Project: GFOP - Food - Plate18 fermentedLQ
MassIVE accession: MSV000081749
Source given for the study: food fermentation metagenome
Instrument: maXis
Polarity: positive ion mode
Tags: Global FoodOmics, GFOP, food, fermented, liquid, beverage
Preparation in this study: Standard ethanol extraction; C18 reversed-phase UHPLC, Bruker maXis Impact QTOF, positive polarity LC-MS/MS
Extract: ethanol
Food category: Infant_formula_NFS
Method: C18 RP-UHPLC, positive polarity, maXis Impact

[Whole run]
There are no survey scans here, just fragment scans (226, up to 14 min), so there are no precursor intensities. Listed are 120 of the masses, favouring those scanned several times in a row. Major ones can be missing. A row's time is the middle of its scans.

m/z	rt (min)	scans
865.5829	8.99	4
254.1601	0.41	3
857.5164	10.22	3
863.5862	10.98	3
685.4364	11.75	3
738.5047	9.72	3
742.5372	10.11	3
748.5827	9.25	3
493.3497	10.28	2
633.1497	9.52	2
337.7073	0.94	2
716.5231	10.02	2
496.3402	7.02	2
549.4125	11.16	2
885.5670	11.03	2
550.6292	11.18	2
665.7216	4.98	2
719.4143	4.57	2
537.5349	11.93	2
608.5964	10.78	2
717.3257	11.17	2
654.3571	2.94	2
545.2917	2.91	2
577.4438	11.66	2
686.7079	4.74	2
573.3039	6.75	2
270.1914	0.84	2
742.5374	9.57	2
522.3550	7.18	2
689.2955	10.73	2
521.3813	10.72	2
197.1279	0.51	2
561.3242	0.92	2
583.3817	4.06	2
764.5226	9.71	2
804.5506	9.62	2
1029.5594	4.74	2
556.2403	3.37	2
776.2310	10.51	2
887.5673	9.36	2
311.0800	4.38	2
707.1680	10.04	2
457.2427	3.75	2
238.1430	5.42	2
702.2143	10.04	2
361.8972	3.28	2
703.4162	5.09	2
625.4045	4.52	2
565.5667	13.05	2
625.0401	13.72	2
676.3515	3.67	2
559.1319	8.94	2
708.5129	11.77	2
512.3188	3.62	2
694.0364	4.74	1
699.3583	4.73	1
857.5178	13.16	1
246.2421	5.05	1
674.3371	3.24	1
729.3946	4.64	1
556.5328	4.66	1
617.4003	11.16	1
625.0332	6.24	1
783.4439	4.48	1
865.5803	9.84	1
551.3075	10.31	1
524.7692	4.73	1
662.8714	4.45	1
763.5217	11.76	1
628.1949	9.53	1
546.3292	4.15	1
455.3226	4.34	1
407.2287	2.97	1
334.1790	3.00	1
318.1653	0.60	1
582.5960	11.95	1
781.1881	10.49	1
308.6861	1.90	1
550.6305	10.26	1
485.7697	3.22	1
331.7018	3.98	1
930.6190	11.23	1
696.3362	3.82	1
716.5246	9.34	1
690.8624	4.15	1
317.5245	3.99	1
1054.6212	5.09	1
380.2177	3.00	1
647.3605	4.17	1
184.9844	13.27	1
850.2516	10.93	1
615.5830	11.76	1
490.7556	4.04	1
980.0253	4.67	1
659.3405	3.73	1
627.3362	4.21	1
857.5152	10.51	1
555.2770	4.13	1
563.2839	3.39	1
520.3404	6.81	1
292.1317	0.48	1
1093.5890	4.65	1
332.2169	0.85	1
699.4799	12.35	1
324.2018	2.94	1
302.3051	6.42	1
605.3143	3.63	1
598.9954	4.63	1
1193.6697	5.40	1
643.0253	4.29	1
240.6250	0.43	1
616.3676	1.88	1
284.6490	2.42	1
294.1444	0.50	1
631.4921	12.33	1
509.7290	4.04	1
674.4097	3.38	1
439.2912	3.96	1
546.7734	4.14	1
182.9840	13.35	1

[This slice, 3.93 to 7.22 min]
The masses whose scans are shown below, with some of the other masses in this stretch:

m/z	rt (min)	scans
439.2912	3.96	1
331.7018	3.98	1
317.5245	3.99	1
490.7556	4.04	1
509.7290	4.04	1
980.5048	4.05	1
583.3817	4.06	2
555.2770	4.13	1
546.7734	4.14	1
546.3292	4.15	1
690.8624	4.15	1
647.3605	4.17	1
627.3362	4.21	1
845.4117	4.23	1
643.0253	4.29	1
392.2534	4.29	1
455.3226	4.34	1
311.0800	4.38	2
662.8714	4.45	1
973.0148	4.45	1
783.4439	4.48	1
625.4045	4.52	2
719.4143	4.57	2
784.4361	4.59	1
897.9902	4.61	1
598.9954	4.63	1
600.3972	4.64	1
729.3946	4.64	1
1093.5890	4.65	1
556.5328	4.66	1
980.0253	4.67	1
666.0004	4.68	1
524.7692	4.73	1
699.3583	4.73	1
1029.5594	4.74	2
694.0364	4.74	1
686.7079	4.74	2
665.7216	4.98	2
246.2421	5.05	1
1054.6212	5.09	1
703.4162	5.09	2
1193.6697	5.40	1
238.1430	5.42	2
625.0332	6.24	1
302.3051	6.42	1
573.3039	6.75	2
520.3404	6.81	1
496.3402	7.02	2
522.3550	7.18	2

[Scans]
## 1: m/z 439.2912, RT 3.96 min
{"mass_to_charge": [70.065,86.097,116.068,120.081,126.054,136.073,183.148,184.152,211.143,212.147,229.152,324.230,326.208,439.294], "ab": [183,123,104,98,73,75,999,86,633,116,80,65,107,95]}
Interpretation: Likely formula C22H38N4O5 ([M+H]+, ion C22H39N4O5+).

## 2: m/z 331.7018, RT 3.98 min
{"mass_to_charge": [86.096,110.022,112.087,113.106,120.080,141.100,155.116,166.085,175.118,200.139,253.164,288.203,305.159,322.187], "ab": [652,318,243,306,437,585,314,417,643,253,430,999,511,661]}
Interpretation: Fragments with one fitting formula: 120.080 C8H10N+, 113.106 C6H13N2+, 86.096 C5H12N+. Possible markers: 120.080 (phenylalanine immonium), 86.096 (leucine or isoleucine immonium).

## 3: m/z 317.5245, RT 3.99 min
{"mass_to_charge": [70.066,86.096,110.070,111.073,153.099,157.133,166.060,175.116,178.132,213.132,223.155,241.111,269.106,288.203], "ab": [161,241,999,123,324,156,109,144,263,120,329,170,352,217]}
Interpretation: Fragments with one fitting formula: 86.096 C5H12N+, 70.066 C4H8N+. Possible markers: 86.096 (leucine or isoleucine immonium), 70.066 (proline immonium).

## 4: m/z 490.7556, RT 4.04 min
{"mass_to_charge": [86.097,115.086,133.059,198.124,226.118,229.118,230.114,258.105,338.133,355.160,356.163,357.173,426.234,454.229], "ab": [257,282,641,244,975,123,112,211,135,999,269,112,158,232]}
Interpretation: Fragments with one fitting formula: 115.086 C5H11N2O+, 86.097 C5H12N+. Possible markers: 86.097 (leucine or isoleucine immonium).

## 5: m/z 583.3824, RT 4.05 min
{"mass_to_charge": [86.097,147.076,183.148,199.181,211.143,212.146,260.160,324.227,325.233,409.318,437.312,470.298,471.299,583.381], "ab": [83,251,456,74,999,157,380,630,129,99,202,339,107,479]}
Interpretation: Tentatively CC(C)CC(N)C(=O)N1CCCC1C(=O)NC(CC(C)C)C(=O)NC(CC(C)C)C(=O)NC(CCC(N)=O)C(=O)O or a related isomer (C28H50N6O7, [M+H]+). Estimated probability 0.52. Likely class: Polypeptides.
Assigned peaks:
- 86.097 C5H12N+
- 147.076 C5H11N2O3+
- 199.181 C11H23N2O+
- 260.160 C11H22N3O4+
- 324.227 C17H30N3O3+
- 437.312 C23H41N4O4+
- 470.298 C22H40N5O6+
- 583.381 precursor
Ranked candidates for C28H50N6O7 [M+H]+:
- 11% CC(C)CC(N)C(=O)N1CCCC1C(=O)NC(CC(C)C)C(=O)NC(CC(C)C)C(=O)NC(CCC(N)=O)C(=O)O
- 89% none of these

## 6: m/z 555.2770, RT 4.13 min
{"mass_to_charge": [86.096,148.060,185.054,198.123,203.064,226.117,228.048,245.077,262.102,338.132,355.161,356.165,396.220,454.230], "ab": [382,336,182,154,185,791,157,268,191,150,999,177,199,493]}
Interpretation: Fragments with one fitting formula: 86.096 C5H12N+. Possible markers: 86.096 (leucine or isoleucine immonium).

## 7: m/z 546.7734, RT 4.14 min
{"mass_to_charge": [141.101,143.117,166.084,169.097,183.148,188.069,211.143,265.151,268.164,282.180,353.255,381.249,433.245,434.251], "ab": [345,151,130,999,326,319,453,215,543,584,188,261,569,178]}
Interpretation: Not annotated.

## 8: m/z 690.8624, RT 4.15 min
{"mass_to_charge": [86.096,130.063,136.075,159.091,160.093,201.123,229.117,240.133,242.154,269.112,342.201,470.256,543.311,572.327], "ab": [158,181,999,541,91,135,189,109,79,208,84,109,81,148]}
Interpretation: Fragments with one fitting formula: 159.091 C10H11N2+, 86.096 C5H12N+. Possible markers: 159.091 (tryptophan immonium), 86.096 (leucine or isoleucine immonium).

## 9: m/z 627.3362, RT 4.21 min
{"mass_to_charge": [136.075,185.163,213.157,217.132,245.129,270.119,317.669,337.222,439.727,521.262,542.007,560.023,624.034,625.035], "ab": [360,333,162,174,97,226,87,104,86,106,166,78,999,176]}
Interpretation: Unknown.

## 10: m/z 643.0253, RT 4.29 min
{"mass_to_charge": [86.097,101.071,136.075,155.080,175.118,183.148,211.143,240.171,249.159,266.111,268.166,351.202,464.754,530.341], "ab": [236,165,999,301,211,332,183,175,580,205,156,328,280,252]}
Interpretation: Fragments with one fitting formula: 101.071 C4H9N2O+, 86.097 C5H12N+. Possible markers: 86.097 (leucine or isoleucine immonium).

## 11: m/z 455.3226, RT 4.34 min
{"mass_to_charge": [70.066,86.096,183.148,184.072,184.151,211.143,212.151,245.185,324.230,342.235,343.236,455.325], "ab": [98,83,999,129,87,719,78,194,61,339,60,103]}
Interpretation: Likely formula C23H42N4O5 ([M+H]+, ion C23H43N4O5+). Estimated probability 0.96.
Assigned peaks:
- 70.066 C4H8N+
- 86.096 C5H12N+
- 183.148 C10H19N2O+
- 211.143 C11H19N2O2+
- 245.185 C12H25N2O3+
- 455.325 precursor
Ranked candidates for C23H42N4O5 [M+H]+:
- 9% CC(C)CC(N)C(=O)N1CCCC1C(=O)NC(CC(C)C)C(=O)NC(CC(C)C)C(=O)O
- 4% CCC(C)C(N)C(=O)N1CCCC1C(=O)NC(C(=O)NC(C(=O)O)C(C)CC)C(C)CC (in silico)
- 87% none of these

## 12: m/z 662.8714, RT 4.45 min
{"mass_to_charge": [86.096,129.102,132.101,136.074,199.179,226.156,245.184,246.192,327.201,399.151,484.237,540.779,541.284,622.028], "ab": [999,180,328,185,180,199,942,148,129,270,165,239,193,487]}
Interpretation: Fragments with one fitting formula: 86.096 C5H12N+. Possible markers: 86.096 (leucine or isoleucine immonium).

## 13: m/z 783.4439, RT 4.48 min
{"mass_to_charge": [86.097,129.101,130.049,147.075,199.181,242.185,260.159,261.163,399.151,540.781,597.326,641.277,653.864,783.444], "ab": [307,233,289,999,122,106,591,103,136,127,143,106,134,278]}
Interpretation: Fragments with one fitting formula: 130.049 C5H8NO3+, 86.097 C5H12N+. Possible markers: 86.097 (leucine or isoleucine immonium).

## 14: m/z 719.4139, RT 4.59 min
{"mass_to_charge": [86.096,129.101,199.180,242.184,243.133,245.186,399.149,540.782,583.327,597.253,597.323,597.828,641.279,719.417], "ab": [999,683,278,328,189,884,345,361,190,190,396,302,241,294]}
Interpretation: Fragments with one fitting formula: 86.096 C5H12N+. Possible markers: 86.096 (leucine or isoleucine immonium).

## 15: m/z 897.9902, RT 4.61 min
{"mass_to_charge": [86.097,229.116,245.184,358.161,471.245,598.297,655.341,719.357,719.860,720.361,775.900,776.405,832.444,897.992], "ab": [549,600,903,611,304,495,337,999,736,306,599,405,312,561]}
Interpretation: Fragments with one fitting formula: 86.097 C5H12N+. Possible markers: 86.097 (leucine or isoleucine immonium).

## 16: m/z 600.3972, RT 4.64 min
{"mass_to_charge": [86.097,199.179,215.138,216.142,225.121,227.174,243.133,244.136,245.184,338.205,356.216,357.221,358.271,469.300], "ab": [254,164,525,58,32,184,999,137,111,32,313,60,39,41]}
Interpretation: Likely formula C29H53N5O8 ([M+H]+, ion C29H54N5O8+). Estimated probability 0.96.
Assigned peaks:
- 86.097 C5H12N+
- 215.138 C10H19N2O3+
- 243.133 C11H19N2O4+
- 469.300 C23H41N4O6+

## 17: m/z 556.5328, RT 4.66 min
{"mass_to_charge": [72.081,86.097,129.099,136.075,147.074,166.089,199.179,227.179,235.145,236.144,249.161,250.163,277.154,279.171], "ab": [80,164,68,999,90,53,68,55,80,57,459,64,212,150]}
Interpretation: Fragments with one fitting formula: 86.097 C5H12N+, 72.081 C4H10N+. Possible markers: 86.097 (leucine or isoleucine immonium).

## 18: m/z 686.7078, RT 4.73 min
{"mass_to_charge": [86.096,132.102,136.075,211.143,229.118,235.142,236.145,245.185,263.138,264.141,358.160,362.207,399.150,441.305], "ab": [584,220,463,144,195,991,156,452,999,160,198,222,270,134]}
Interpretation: Fragments with one fitting formula: 132.102 C6H14NO2+, 86.096 C5H12N+. Possible markers: 86.096 (leucine or isoleucine immonium).

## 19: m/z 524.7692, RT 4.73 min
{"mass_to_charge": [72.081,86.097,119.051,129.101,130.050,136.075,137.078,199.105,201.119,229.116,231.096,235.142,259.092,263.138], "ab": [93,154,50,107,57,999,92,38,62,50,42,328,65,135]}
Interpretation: Fragments with one fitting formula: 130.050 C5H8NO3+, 86.097 C5H12N+, 72.081 C4H10N+. Possible markers: 86.097 (leucine or isoleucine immonium).

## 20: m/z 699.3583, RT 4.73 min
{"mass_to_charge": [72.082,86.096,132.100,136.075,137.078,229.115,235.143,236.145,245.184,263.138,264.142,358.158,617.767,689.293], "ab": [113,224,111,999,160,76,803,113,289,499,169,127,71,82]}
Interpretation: Fragments with one fitting formula: 86.096 C5H12N+, 72.082 C4H10N+. Possible markers: 86.096 (leucine or isoleucine immonium).

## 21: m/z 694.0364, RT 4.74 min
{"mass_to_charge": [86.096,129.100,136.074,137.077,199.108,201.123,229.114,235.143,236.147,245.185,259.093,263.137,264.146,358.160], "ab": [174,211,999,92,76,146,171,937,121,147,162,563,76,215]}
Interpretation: Fragments with one fitting formula: 86.096 C5H12N+. Possible markers: 86.096 (leucine or isoleucine immonium).

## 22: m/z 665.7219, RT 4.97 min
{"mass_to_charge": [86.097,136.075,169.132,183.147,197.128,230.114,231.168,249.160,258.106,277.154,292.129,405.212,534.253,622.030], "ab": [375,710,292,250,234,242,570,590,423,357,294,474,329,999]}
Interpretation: Fragments with one fitting formula: 86.097 C5H12N+. Possible markers: 86.097 (leucine or isoleucine immonium).

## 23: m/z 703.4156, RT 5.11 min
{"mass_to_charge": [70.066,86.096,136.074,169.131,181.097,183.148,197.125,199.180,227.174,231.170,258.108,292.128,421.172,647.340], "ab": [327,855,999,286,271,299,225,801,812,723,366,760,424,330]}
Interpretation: Fragments with one fitting formula: 86.096 C5H12N+, 70.066 C4H8N+. Possible markers: 86.096 (leucine or isoleucine immonium), 70.066 (proline immonium).

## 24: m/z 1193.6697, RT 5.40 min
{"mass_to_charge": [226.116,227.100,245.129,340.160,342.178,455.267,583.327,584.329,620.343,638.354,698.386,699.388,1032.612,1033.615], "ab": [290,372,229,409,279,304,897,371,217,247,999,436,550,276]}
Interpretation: Not annotated.

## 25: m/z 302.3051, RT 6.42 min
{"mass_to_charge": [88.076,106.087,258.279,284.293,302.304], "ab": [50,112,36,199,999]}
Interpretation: Likely formula C18H39NO2 ([M+H]+, ion C18H40NO2+). Estimated probability 0.94.
Assigned peaks:
- 88.076 C4H10NO+
- 106.087 C4H12NO2+
- 258.279 C16H36NO+ (loss of C2H4O)
- 284.293 C18H38NO+ (loss of H2O)
- 302.304 precursor
Ranked candidates for C18H39NO2 [M+H]+:
- 39% 2,2'-(Tetradecylimino)diethanol, CCCCCCCCCCCCCCN(CCO)CCO
- 61% none of these

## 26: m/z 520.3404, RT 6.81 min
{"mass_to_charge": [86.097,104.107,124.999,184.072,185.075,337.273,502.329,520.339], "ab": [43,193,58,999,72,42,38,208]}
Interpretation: [M+H]+ of LPC 18:2, C26H50NO7P (rule-based lipid annotation).
Assigned peaks:
- 86.097 C5H12N+
- 104.107 C5H14NO+
- 124.999 C2H6O4P+
- 184.072 C5H15NO4P+
- 337.273 C21H37O3+
- 520.339 precursor

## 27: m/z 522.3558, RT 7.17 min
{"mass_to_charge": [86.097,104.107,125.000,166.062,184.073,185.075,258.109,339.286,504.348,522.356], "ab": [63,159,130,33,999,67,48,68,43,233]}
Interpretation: Lipid: LPC 18:1 (C26H52NO7P, [M+H]+).
Assigned peaks:
- 86.097 C5H12N+
- 104.107 C5H14NO+
- 125.000 C2H6O4P+
- 184.073 C5H15NO4P+
- 258.109 C8H21NO6P+
- 504.348 C26H51NO6P+ (loss of H2O)
- 522.356 precursor

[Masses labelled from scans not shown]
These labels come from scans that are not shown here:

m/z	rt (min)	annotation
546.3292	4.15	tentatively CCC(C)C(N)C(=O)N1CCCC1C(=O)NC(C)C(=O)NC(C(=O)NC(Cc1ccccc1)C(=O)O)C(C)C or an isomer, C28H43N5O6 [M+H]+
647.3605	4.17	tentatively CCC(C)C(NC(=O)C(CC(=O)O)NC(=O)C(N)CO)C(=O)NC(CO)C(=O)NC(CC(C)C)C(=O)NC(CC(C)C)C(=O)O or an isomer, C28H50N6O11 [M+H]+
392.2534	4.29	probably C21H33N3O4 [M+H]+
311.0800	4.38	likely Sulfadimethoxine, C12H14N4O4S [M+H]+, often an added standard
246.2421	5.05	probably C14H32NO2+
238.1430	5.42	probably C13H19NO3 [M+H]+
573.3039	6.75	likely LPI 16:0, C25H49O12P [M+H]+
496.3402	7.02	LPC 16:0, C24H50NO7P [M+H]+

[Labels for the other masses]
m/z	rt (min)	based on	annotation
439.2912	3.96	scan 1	probably C22H38N4O5 [M+H]+
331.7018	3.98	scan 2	unlabelled
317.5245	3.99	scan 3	unlabelled
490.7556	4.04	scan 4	unlabelled
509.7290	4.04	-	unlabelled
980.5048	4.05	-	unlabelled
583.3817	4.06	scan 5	tentatively CC(C)CC(N)C(=O)N1CCCC1C(=O)NC(CC(C)C)C(=O)NC(CC(C)C)C(=O)NC(CCC(N)=O)C(=O)O or an isomer, C28H50N6O7 [M+H]+
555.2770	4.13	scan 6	unlabelled
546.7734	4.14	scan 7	unlabelled
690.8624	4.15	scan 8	unlabelled
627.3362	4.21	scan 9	unlabelled
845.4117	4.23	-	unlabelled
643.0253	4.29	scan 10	unlabelled
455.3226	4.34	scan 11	probably C23H42N4O5 [M+H]+
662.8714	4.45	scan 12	unlabelled
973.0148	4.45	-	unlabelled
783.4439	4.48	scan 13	unlabelled
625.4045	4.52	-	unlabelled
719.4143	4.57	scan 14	unlabelled
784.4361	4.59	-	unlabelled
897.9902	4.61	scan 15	unlabelled
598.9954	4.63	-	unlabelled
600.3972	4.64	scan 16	probably C29H53N5O8 [M+H]+
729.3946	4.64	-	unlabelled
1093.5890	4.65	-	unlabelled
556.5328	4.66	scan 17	unlabelled
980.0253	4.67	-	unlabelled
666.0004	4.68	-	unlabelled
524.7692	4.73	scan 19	unlabelled
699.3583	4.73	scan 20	unlabelled
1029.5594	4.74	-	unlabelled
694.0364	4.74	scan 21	unlabelled
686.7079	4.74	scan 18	unlabelled
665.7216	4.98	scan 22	unlabelled
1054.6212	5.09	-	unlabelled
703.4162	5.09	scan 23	unlabelled
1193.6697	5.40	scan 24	unlabelled
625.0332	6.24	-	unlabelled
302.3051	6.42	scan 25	probably C18H39NO2 [M+H]+
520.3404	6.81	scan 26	LPC 18:2, C26H50NO7P [M+H]+
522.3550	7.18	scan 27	LPC 18:1, C26H52NO7P [M+H]+